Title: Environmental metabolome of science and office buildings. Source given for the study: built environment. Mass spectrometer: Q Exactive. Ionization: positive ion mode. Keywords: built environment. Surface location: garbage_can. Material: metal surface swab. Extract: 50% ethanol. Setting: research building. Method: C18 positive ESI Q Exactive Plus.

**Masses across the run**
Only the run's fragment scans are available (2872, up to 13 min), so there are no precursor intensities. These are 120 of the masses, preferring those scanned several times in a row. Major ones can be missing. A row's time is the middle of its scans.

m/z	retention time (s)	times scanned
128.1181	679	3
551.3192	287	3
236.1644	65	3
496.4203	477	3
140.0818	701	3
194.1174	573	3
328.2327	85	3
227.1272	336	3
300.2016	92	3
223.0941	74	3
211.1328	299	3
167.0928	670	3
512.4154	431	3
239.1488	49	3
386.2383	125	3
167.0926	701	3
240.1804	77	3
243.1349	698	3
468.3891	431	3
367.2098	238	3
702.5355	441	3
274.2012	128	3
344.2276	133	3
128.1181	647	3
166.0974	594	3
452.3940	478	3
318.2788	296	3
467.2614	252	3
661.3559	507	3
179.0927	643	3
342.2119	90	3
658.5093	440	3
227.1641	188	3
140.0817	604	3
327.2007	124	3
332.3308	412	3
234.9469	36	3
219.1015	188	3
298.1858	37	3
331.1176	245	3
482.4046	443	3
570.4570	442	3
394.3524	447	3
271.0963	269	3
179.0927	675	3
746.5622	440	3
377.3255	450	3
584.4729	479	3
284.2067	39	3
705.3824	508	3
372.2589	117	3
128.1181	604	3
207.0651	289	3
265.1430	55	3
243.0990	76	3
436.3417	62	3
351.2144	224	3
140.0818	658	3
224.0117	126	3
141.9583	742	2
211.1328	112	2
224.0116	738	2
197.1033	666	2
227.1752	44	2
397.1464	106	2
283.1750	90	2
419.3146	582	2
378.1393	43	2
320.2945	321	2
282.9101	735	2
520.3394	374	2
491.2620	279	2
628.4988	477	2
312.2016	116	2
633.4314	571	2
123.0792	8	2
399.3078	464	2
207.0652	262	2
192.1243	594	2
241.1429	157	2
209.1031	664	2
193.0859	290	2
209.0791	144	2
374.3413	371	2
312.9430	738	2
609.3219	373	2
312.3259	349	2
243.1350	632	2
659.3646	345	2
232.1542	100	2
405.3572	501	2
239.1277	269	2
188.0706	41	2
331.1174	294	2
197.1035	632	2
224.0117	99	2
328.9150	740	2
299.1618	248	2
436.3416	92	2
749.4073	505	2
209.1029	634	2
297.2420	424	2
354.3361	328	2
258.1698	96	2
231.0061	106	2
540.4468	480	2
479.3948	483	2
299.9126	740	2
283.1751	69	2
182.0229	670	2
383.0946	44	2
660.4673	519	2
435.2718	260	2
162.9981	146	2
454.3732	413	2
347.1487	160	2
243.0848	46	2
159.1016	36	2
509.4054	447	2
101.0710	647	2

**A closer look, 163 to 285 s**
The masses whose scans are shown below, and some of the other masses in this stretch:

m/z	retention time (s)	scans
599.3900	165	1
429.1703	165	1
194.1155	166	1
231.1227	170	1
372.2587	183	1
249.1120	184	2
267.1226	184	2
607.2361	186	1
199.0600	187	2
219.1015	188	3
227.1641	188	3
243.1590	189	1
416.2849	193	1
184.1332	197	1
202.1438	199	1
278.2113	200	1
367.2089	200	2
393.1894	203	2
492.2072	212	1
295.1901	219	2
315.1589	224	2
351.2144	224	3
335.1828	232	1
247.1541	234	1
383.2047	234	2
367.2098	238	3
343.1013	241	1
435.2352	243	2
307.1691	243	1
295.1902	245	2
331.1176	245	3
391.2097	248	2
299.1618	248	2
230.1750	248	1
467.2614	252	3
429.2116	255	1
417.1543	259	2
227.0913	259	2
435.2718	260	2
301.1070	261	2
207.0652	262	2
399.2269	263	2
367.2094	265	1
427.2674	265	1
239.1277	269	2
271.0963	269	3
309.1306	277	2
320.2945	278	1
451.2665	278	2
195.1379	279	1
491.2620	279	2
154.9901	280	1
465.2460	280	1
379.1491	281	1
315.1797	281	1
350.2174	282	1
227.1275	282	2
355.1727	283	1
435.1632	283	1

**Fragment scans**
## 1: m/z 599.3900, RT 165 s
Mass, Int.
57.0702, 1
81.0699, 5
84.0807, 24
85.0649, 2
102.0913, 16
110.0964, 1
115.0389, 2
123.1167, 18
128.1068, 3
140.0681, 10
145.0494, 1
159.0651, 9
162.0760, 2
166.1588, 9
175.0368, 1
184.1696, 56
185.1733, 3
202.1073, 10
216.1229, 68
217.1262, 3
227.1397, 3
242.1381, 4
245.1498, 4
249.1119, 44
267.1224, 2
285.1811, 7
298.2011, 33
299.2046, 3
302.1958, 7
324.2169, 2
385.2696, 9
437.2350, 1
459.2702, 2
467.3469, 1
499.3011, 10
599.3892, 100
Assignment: Best ion formula, uncertain: C31H55N2O9+. (p = 0.59).
Assigned peaks: 599.3892 precursor; 499.3011 C25H43N2O8+; 385.2696 C20H37N2O5+; 302.1958 C15H28NO5+; 298.2011 C16H28NO4+; 285.1811 C14H25N2O4+; 249.1119 C14H17O4+; 245.1498 C11H21N2O4+; 242.1381 C12H20NO4+; 227.1397 C11H19N2O3+; 216.1229 C10H18NO4+; 202.1073 C9H16NO4+; 184.1696 C11H22NO+; 166.1588 C11H20N+; 159.0651 C7H11O4+; 128.1068 C7H14NO+; 123.1167 C9H15+; 102.0913 C5H12NO+; 84.0807 C5H10N+; 81.0699 C6H9+

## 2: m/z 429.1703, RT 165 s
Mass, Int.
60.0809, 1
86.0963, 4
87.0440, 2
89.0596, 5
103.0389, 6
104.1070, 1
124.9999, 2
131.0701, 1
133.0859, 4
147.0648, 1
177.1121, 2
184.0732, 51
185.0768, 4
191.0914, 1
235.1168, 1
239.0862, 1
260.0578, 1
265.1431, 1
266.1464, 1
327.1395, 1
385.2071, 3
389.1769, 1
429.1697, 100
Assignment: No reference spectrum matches. No confident formula. Fragments with one fitting formula: 133.0859 C6H13O3+, 103.0389 C4H7O3+, 89.0596 C4H9O2+, 86.0963 C5H12N+.

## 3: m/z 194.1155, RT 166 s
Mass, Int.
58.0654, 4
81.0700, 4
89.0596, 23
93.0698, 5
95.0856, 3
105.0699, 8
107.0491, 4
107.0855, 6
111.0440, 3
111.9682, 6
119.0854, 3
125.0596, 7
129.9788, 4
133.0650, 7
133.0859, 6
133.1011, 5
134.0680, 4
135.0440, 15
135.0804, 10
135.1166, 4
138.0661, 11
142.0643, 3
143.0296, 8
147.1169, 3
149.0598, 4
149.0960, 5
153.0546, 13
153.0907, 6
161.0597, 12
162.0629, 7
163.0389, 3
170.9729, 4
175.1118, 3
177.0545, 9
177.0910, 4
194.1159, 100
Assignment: Best ion formula, uncertain: C9H17NNaO2+. Another ion of the same compound would help confirm this.

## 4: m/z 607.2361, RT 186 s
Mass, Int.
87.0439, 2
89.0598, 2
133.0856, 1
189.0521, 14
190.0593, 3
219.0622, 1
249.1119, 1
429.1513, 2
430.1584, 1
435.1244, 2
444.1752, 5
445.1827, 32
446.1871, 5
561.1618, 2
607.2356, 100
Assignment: C28H40NaO13+; most likely C28H40O13 as [M+Na]+. No structure assigned. (p = 0.95). Class: Lignan glycosides.
Ranked candidates for C28H40O13 [M+Na]+: COc1cc(CC(CO)C(CO)Cc2cc(OC)c(OC3OC(CO)C(O)C(O)C3O)c(OC)c2)cc(OC)c1O, p=0.45; COCC(Cc1cc(OC)c(O)c(OC)c1)C(COC1OC(CO)C(O)C(O)C1O)Cc1cc(O)c(O)c(OC)c1, p=0.04; COc1cc(CC(CO)C(COC2OC(CO)C(O)C(O)C2O)Cc2cc(OC)c(O)c(OC)c2)cc(OC)c1O, p=0.03; other, p=0.48
Assigned peaks: 607.2356 precursor; 445.1827 C22H30NaO8+; 444.1752 C22H29NaO8+•; 435.1244 C19H24NaO10+; 429.1513 C21H26NaO8+; 189.0521 C9H10NaO3+; 133.0856 C6H13O3+; 89.0598 C4H9O2+; 87.0439 C4H7O2+

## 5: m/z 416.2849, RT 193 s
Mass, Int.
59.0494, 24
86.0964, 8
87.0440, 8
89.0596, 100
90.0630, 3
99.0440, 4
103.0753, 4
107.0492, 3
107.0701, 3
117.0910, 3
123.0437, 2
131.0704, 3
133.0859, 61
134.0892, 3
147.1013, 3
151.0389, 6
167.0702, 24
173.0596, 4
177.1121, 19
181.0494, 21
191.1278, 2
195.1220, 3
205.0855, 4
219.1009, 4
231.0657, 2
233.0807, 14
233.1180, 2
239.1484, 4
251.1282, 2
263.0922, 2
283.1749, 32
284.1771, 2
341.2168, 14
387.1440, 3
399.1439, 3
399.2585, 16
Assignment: C18H42NO9+; most likely C18H38O9 as [M+NH4]+. No structure assigned. (p = 0.94). Class: Organooxygen compounds.
Ranked candidates for C18H38O9 [M+NH4]+: CC(O)COC(C)COCCOCCOCCOCCOCCOCCO (in silico), p=0.13; COCCOCCOCCOCCOCCOCCOCCOCCCO, p=0.05; COCCOCCOCCOCCOCCOCCOCCOCCOC, p=0.05; CC(CO)OCC(C)OCCOCCOCCOCCOCCOCCO (in silico), p=0.03; other, p=0.74
Assigned peaks: 399.2585 C18H39O9+ (NH3 lost); 341.2168 C15H33O8+ (C3H9NO lost); 283.1749 C12H27O7+; 239.1484 C10H23O6+; 219.1009 C13H15O3+; 181.0494 C9H9O4+; 177.1121 C8H17O4+; 173.0596 C11H9O2+; 167.0702 C9H11O3+; 151.0389 C8H7O3+; 133.0859 C6H13O3+; 103.0753 C5H11O2+; 89.0596 C4H9O2+; 87.0440 C4H7O2+; 59.0494 C3H7O+

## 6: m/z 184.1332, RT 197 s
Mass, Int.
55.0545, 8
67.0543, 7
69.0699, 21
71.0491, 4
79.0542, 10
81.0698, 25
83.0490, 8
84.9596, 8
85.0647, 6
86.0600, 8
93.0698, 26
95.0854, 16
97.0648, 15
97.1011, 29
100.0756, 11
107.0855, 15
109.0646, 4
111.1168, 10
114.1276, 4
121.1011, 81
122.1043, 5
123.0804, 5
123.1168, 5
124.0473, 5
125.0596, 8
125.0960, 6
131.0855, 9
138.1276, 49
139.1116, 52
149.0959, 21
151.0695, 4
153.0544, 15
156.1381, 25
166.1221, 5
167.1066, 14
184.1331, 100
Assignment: Ion formula C10H18NO2+; adduct and structure open. (p = 1.00).
Assigned peaks: 184.1331 precursor; 167.1066 C10H15O2+ (NH3 lost); 166.1221 C10H16NO+ (H2O lost); 156.1381 C9H18NO+ (CO lost); 149.0959 C10H13O+ (H2O + NH3 lost); 139.1116 C9H15O+ (CH3NO lost); 138.1276 C9H16N+ (CH2O2 lost); 131.0855 C10H11+ (2 H2O + NH3 lost); 125.0960 C8H13O+ (C2H5NO lost); 125.0596 C7H9O2+ (C3H9N lost); 123.1168 C9H15+ (CH3NO2 lost); 123.0804 C8H11O+ (C2H7NO lost); 121.1011 C9H13+ (CH5NO2 lost); 114.1276 C7H16N+ (C3H2O2 lost); 111.1168 C8H15+ (C2H3NO2 lost); 109.0646 C7H9O+ (C3H9NO lost); 107.0855 C8H11+ (C2H7NO2 lost); 100.0756 C5H10NO+ (C5H8O lost); 97.1011 C7H13+ (C3H5NO2 lost); 97.0648 C6H9O+ (C4H9NO lost); 95.0854 C7H11+ (C3H7NO2 lost); 93.0698 C7H9+ (C3H9NO2 lost); 86.0600 C4H8NO+ (C6H10O lost); 85.0647 C5H9O+ (C5H9NO lost); 83.0490 C5H7O+; 81.0698 C6H9+; 79.0542 C6H7+; 71.0491 C4H7O+; 69.0699 C5H9+; 67.0543 C5H7+; 55.0545 C4H7+

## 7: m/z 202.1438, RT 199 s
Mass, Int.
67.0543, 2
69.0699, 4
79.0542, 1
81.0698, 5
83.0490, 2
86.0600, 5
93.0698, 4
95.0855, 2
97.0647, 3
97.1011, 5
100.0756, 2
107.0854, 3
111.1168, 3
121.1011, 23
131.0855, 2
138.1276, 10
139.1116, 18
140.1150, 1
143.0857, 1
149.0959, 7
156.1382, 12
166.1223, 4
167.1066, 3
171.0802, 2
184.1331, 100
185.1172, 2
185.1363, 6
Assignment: Tentatively 10-amino-10-oxodecanoic acid, NC(=O)CCCCCCCCC(=O)O (C10H19NO3, [M+H]+). (p = 0.62). Class: Fatty Acyls.
Ranked candidates for C10H19NO3 [M+H]+: 10-amino-10-oxodecanoic acid, NC(=O)CCCCCCCCC(=O)O, p=0.62; 8-amino-3,6-dimethyl-8-oxooctanoic acid, CC(CCC(C)CC(=O)O)CC(N)=O, p=0.08; other, p=0.30
Assigned peaks: 184.1331 C10H18NO2+ (H2O lost); 156.1382 C9H18NO+ (CH2O2 lost); 149.0959 C10H13O+ (2 H2O + NH3 lost); 139.1116 C9H15O+ (CH5NO2 lost); 138.1276 C9H16N+ (CH2O2 + H2O lost); 121.1011 C9H13+; 97.1011 C7H13+; 86.0600 C4H8NO+; 81.0698 C6H9+

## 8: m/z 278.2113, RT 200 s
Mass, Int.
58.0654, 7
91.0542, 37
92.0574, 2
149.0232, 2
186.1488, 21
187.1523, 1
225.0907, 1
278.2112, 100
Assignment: C17H28NO2+; most likely C17H28NO2 as [M]+. No structure assigned. (p = 0.91). Class: Benzene and substituted derivatives.
Ranked candidates for C17H28NO2 [M]+: C[N+](C)(CCCCCCCC(=O)O)Cc1ccccc1 (in silico), p=0.24; other, p=0.76
Assigned peaks: 278.2112 precursor; 186.1488 C10H20NO2+ (C7H8 lost); 91.0542 C7H7+; 58.0654 C3H8N+

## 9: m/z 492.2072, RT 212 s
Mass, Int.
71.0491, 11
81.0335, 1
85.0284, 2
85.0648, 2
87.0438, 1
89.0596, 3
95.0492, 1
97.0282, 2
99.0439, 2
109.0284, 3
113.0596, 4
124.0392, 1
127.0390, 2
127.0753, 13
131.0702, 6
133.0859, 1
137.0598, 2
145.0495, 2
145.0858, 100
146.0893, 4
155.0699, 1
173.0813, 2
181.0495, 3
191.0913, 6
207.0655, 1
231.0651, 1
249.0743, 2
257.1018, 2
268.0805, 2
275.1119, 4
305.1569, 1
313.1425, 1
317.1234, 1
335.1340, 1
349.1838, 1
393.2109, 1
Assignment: C21H34NO12+; most likely C21H30O12 as [M+NH4]+. No structure assigned. (p = 0.91).
Assigned peaks: 191.0913 C8H15O5+; 145.0858 C7H13O3+; 131.0702 C6H11O3+; 127.0753 C7H11O2+; 71.0491 C4H7O+

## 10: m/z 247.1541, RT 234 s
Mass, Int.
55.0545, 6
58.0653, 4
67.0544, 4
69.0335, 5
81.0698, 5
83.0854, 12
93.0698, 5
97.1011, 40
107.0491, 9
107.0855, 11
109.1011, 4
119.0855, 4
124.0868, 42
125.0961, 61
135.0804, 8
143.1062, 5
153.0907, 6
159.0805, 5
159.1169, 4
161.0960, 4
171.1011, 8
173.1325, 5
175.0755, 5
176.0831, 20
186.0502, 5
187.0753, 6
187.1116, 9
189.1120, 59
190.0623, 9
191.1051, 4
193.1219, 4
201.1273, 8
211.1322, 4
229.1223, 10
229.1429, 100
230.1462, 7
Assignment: C12H23O5+; most likely C12H22O5 as [M+H]+. No structure assigned. (p = 0.94). Class: Hydroxy acids and derivatives.
Ranked candidates for C12H22O5 [M+H]+: 9-(3-hydroxypropoxy)-9-oxononanoic acid, O=C(O)CCCCCCCC(=O)OCCCO, p=0.49; 9-(2-hydroxypropoxy)-9-oxononanoic acid, CC(O)COC(=O)CCCCCCCC(=O)O, p=0.15; 9-(1-hydroxypropan-2-yloxy)-9-oxononanoic acid, CC(CO)OC(=O)CCCCCCCC(=O)O, p=0.04; other, p=0.32
Assigned peaks: 229.1429 C12H21O4+ (H2O lost); 189.1120 C9H17O4+ (C3H6O lost); 171.1011 C9H15O3+ (C3H8O2 lost); 161.0960 C11H13O+; 159.0805 C11H11O+; 153.0907 C9H13O2+; 143.1062 C8H15O2+; 135.0804 C9H11O+; 125.0961 C8H13O+; 119.0855 C9H11+; 107.0855 C8H11+; 107.0491 C7H7O+; 97.1011 C7H13+; 93.0698 C7H9+; 83.0854 C6H11+; 81.0698 C6H9+; 69.0335 C4H5O+; 55.0545 C4H7+

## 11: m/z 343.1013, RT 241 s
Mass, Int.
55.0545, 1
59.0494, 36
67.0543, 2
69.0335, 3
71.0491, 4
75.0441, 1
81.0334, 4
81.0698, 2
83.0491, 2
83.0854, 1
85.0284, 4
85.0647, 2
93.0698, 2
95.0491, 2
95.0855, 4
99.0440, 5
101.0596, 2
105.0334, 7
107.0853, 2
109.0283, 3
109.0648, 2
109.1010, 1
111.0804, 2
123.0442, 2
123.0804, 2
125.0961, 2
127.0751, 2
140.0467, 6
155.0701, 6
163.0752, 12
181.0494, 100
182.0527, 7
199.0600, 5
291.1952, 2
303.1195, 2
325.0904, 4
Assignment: Ion formula C15H19O9+; adduct and structure open. (p = 0.99).
Assigned peaks: 325.0904 C15H17O8+ (H2O lost); 199.0600 C9H11O5+; 181.0494 C9H9O4+; 163.0752 C10H11O2+; 155.0701 C8H11O3+; 105.0334 C7H5O+; 99.0440 C5H7O2+; 95.0855 C7H11+; 85.0284 C4H5O2+; 81.0334 C5H5O+; 59.0494 C3H7O+

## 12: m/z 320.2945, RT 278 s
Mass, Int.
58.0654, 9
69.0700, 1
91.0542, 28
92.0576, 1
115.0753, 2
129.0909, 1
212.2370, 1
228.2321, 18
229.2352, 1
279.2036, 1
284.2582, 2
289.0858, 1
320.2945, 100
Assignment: C21H38NO+; most likely C21H38NO as [M]+. No structure assigned. (p = 0.94). Class: Benzene and substituted derivatives.
Assigned peaks: 320.2945 precursor; 228.2321 C14H30NO+ (C7H8 lost); 91.0542 C7H7+; 58.0654 C3H8N+

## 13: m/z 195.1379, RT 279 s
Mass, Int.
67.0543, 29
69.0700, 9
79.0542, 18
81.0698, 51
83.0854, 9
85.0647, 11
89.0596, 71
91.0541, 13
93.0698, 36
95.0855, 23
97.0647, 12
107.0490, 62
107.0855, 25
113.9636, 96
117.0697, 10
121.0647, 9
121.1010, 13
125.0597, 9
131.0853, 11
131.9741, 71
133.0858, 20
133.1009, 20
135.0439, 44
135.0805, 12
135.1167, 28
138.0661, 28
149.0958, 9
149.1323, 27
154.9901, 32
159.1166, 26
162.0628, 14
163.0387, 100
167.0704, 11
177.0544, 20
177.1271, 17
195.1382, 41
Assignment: Ion formula C12H19O2+; adduct and structure open. (p = 1.00).
Ranked candidates: Sedanolide, CCCCC1OC(=O)C2=CCCCC21 as [M+H]+, p=0.25; 4,10-Dihydroxydodec-2-en-1,4-olide, CCC(O)CCCCCC1C=CC(=O)O1 as [M+H-H2O]+, p=0.05; other, p=0.70
Assigned peaks: 195.1382 precursor; 177.1271 C12H17O+ (H2O lost); 159.1166 C12H15+ (2 H2O lost); 149.1323 C11H17+ (CH2O2 lost); 149.0958 C10H13O+ (C2H6O lost); 135.1167 C10H15+ (C2H4O2 lost); 135.0805 C9H11O+ (C3H8O lost); 133.1009 C10H13+ (C2H6O2 lost); 131.0853 C10H11+; 125.0597 C7H9O2+ (C5H10 lost); 121.1010 C9H13+ (C3H6O2 lost); 121.0647 C8H9O+ (C4H10O lost); 117.0697 C9H9+; 107.0855 C8H11+ (C4H8O2 lost); 107.0490 C7H7O+ (C5H12O lost); 97.0647 C6H9O+ (C6H10O lost); 95.0855 C7H11+; 93.0698 C7H9+; 91.0541 C7H7+; 85.0647 C5H9O+; 83.0854 C6H11+; 81.0698 C6H9+; 79.0542 C6H7+; 69.0700 C5H9+; 67.0543 C5H7+

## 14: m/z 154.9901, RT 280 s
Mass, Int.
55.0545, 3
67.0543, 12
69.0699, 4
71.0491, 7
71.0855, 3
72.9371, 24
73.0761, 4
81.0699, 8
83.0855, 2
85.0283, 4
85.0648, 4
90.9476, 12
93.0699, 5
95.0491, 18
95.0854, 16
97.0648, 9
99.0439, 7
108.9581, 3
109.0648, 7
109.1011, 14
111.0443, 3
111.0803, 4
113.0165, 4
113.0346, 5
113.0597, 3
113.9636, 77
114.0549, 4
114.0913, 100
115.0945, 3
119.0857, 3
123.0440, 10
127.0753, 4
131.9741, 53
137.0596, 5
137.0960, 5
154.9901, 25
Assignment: Probably not a sample metabolite as such: iron adduct ion, FeC4H7N2O+. A better scan would help confirm this. (p = 0.93)

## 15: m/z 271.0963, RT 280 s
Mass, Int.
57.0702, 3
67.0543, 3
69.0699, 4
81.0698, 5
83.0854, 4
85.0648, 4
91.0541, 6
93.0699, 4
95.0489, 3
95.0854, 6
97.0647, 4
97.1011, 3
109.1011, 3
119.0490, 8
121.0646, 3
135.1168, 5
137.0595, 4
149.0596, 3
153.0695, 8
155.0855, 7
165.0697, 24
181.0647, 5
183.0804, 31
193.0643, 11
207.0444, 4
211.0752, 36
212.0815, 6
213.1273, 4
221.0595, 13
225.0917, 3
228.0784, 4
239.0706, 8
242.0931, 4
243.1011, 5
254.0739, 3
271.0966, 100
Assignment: [M+H]+ of C16H14O4; a weak lead is COc1cc(C=Cc2ccc(O)c(C=O)c2)ccc1O or something close to it. (p = 0.51). Class: Stilbenes.
Ranked candidates for C16H14O4 [M+H]+: COc1cc(C=Cc2ccc(O)c(C=O)c2)ccc1O, p=0.12; COc1cc(C=Cc2ccc(O)cc2)cc(C=O)c1O (in silico), p=0.05; other, p=0.83
Assigned peaks: 271.0966 precursor; 243.1011 C15H15O3+ (CO lost); 242.0931 C15H14O3+•; 239.0706 C15H11O3+ (CH4O lost); 228.0784 C14H12O3+•; 225.0917 C15H13O2+ (CH2O2 lost); 221.0595 C15H9O2+; 211.0752 C14H11O2+ (C2H4O2 lost); 193.0643 C14H9O+ (C2H6O3 lost); 183.0804 C13H11O+ (C3H4O3 lost); 181.0647 C13H9O+ (C3H6O3 lost); 165.0697 C13H9+; 155.0855 C12H11+; 153.0695 C12H9+; 149.0596 C9H9O2+; 137.0595 C8H9O2+; 121.0646 C8H9O+; 119.0490 C8H7O+; 97.0647 C6H9O+; 95.0489 C6H7O+; 93.0699 C7H9+; 91.0541 C7H7+; 85.0648 C5H9O+; 81.0698 C6H9+; 69.0699 C5H9+; 67.0543 C5H7+; 57.0702 C4H9+

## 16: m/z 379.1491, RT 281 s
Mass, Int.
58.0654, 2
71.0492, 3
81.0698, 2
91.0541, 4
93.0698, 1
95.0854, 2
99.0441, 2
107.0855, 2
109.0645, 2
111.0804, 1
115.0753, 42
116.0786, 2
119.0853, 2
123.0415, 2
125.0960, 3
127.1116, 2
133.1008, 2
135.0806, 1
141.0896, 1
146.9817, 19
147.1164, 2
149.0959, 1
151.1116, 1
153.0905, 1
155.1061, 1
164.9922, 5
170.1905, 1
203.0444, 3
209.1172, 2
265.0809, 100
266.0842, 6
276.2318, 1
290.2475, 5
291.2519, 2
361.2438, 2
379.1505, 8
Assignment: C14H29NaO8P+; most likely C14H29O8P as [M+Na]+. No structure assigned. (p = 0.75).
Assigned peaks: 379.1505 precursor; 265.0809 C8H19NaO6P+; 164.9922 C2H7NaO5P+; 146.9817 C2H5NaO4P+; 115.0753 C6H11O2+; 91.0541 C7H7+

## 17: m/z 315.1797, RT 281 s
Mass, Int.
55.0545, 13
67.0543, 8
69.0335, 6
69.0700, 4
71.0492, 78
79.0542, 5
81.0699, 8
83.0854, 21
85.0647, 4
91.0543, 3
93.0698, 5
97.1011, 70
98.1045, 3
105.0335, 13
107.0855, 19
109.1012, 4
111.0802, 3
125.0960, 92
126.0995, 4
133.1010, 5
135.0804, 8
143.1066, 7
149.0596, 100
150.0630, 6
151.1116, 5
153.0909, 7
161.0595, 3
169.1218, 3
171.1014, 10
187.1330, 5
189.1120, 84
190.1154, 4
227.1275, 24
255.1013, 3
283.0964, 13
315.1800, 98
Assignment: Best ion formula, uncertain: C16H27O6+. A better scan would help confirm this. (p = 0.78).
Assigned peaks: 315.1800 precursor; 227.1275 C12H19O4+ (C4H8O2 lost); 189.1120 C9H17O4+; 187.1330 C10H19O3+; 171.1014 C9H15O3+; 153.0909 C9H13O2+; 151.1116 C10H15O+; 149.0596 C9H9O2+; 143.1066 C8H15O2+; 135.0804 C9H11O+; 133.1010 C10H13+; 125.0960 C8H13O+; 107.0855 C8H11+; 105.0335 C7H5O+; 97.1011 C7H13+; 93.0698 C7H9+; 83.0854 C6H11+; 81.0699 C6H9+; 79.0542 C6H7+; 71.0492 C4H7O+; 69.0335 C4H5O+; 67.0543 C5H7+; 55.0545 C4H7+

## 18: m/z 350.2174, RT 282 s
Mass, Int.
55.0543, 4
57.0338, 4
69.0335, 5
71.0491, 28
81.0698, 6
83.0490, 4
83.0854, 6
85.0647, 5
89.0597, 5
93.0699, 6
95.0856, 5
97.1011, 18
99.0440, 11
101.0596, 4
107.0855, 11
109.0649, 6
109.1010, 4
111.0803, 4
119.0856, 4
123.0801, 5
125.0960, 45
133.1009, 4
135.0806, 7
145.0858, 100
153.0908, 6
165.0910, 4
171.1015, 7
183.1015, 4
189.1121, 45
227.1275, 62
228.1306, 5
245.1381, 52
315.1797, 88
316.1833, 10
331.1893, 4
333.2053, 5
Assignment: Best ion formula, uncertain: C16H32NO7+.
Assigned peaks: 315.1797 C16H27O6+ (H2O + NH3 lost); 245.1381 C12H21O5+; 189.1121 C9H17O4+; 183.1015 C10H15O3+; 171.1015 C9H15O3+; 165.0910 C10H13O2+; 153.0908 C9H13O2+; 145.0858 C7H13O3+; 135.0806 C9H11O+; 125.0960 C8H13O+; 123.0801 C8H11O+; 119.0856 C9H11+; 109.1010 C8H13+; 109.0649 C7H9O+; 107.0855 C8H11+; 101.0596 C5H9O2+; 99.0440 C5H7O2+; 97.1011 C7H13+; 95.0856 C7H11+; 93.0699 C7H9+; 89.0597 C4H9O2+; 85.0647 C5H9O+; 83.0854 C6H11+; 81.0698 C6H9+; 71.0491 C4H7O+; 69.0335 C4H5O+; 57.0338 C3H5O+; 55.0543 C4H7+

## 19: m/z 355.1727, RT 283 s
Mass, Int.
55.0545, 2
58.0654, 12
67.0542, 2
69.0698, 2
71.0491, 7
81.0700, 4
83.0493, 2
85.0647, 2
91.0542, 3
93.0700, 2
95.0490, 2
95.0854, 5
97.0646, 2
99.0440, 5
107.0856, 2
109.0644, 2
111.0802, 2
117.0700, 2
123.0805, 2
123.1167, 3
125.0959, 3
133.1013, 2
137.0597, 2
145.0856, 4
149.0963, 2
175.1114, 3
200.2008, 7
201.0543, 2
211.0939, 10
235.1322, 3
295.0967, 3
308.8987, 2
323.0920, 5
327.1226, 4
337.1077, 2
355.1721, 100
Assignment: Best ion formula, uncertain: C16H28NaO7+. (p = 0.59).
Assigned peaks: 355.1721 precursor; 235.1322 C14H19O3+; 211.0939 C9H16NaO4+; 175.1114 C12H15O+; 149.0963 C10H13O+; 145.0856 C7H13O3+; 137.0597 C8H9O2+; 133.1013 C10H13+; 125.0959 C8H13O+; 123.1167 C9H15+; 123.0805 C8H11O+; 117.0700 C9H9+; 111.0802 C7H11O+; 109.0644 C7H9O+; 107.0856 C8H11+; 99.0440 C5H7O2+; 97.0646 C6H9O+; 95.0854 C7H11+; 95.0490 C6H7O+; 93.0700 C7H9+; 91.0542 C7H7+; 85.0647 C5H9O+; 83.0493 C5H7O+; 81.0700 C6H9+; 71.0491 C4H7O+; 69.0698 C5H9+; 67.0542 C5H7+; 55.0545 C4H7+

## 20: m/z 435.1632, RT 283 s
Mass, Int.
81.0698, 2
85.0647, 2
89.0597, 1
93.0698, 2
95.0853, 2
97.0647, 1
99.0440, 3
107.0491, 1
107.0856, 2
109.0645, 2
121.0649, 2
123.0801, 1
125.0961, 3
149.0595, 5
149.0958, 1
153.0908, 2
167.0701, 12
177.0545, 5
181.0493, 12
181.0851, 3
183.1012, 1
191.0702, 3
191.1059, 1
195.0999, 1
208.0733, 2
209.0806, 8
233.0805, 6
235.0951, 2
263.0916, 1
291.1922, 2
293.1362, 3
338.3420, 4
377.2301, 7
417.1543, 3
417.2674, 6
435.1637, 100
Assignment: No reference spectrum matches. No confident formula. Fragments with one fitting formula: 149.0958 C10H13O+, 125.0961 C8H13O+, 123.0801 C8H11O+, 121.0649 C8H9O+, 109.0645 C7H9O+, 107.0856 C8H11+, 107.0491 C7H7O+, 99.0440 C5H7O2+, 97.0647 C6H9O+, 95.0853 C7H11+, 93.0698 C7H9+, 89.0597 C4H9O2+, 85.0647 C5H9O+, 81.0698 C6H9+.

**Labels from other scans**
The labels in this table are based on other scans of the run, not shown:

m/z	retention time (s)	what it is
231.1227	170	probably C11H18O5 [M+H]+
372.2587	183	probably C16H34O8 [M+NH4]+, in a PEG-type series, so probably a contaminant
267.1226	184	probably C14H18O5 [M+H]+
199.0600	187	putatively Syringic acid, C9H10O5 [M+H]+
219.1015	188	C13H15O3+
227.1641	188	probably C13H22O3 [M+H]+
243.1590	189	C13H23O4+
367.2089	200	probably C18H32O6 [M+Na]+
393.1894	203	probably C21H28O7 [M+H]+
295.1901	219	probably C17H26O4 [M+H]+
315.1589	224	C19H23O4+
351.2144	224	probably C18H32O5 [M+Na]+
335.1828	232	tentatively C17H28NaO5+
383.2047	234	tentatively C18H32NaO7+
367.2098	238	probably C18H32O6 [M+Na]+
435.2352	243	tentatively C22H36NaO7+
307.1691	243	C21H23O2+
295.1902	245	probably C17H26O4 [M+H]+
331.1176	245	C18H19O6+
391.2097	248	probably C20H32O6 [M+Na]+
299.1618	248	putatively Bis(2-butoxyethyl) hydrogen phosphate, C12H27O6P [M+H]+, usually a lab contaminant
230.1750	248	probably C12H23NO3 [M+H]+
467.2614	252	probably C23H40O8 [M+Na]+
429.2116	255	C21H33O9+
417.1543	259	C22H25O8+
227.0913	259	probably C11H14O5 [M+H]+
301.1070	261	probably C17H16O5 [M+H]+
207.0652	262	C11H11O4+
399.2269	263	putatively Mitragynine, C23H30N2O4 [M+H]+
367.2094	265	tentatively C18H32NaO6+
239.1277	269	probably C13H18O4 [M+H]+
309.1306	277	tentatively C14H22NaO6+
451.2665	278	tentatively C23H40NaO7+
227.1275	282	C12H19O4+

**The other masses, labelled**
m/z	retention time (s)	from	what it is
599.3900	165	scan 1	tentatively C31H55N2O9+
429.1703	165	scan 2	unassigned
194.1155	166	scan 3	tentatively C9H17NNaO2+
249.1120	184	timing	probably [M+H-H2O]+ of the molecule that gives 267.1226 (C14H18O5)
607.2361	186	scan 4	probably C28H40O13 [M+Na]+
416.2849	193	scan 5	probably C18H38O9 [M+NH4]+, in a PEG-type series, so probably a contaminant
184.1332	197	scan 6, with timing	probably [M+H-H2O]+ of the molecule that gives 202.1438 (tentatively 10-amino-10-oxodecanoic acid)
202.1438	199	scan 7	tentatively 10-amino-10-oxodecanoic acid, C10H19NO3 [M+H]+
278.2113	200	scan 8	probably C17H28NO2 [M]+
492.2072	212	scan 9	probably C21H30O12 [M+NH4]+
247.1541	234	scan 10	probably C12H22O5 [M+H]+
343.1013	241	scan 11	C15H19O9+
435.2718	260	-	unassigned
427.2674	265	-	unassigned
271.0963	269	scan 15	tentatively COc1cc(C=Cc2ccc(O)c(C=O)c2)ccc1O or an isomer, C16H14O4 [M+H]+
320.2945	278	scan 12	probably C21H38NO [M]+
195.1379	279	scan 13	C12H19O2+
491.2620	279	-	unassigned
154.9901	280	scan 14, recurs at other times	probably an iron adduct ion (perhaps background, or a peak's tail)
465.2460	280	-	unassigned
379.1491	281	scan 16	probably C14H29O8P [M+Na]+
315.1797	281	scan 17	tentatively C16H27O6+
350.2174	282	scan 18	tentatively C16H32NO7+
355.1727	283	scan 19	tentatively C16H28NaO7+
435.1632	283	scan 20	unassigned

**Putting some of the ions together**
- At 184 s, 2 masses probably come from one molecule, C14H18O5: 267.1226 [M+H]+ and 249.1120 [M+H-H2O]+.
- At 199 s, 2 masses probably come from one molecule, tentatively 10-amino-10-oxodecanoic acid (C10H19NO3): 202.1438 [M+H]+ and 184.1332 [M+H-H2O]+.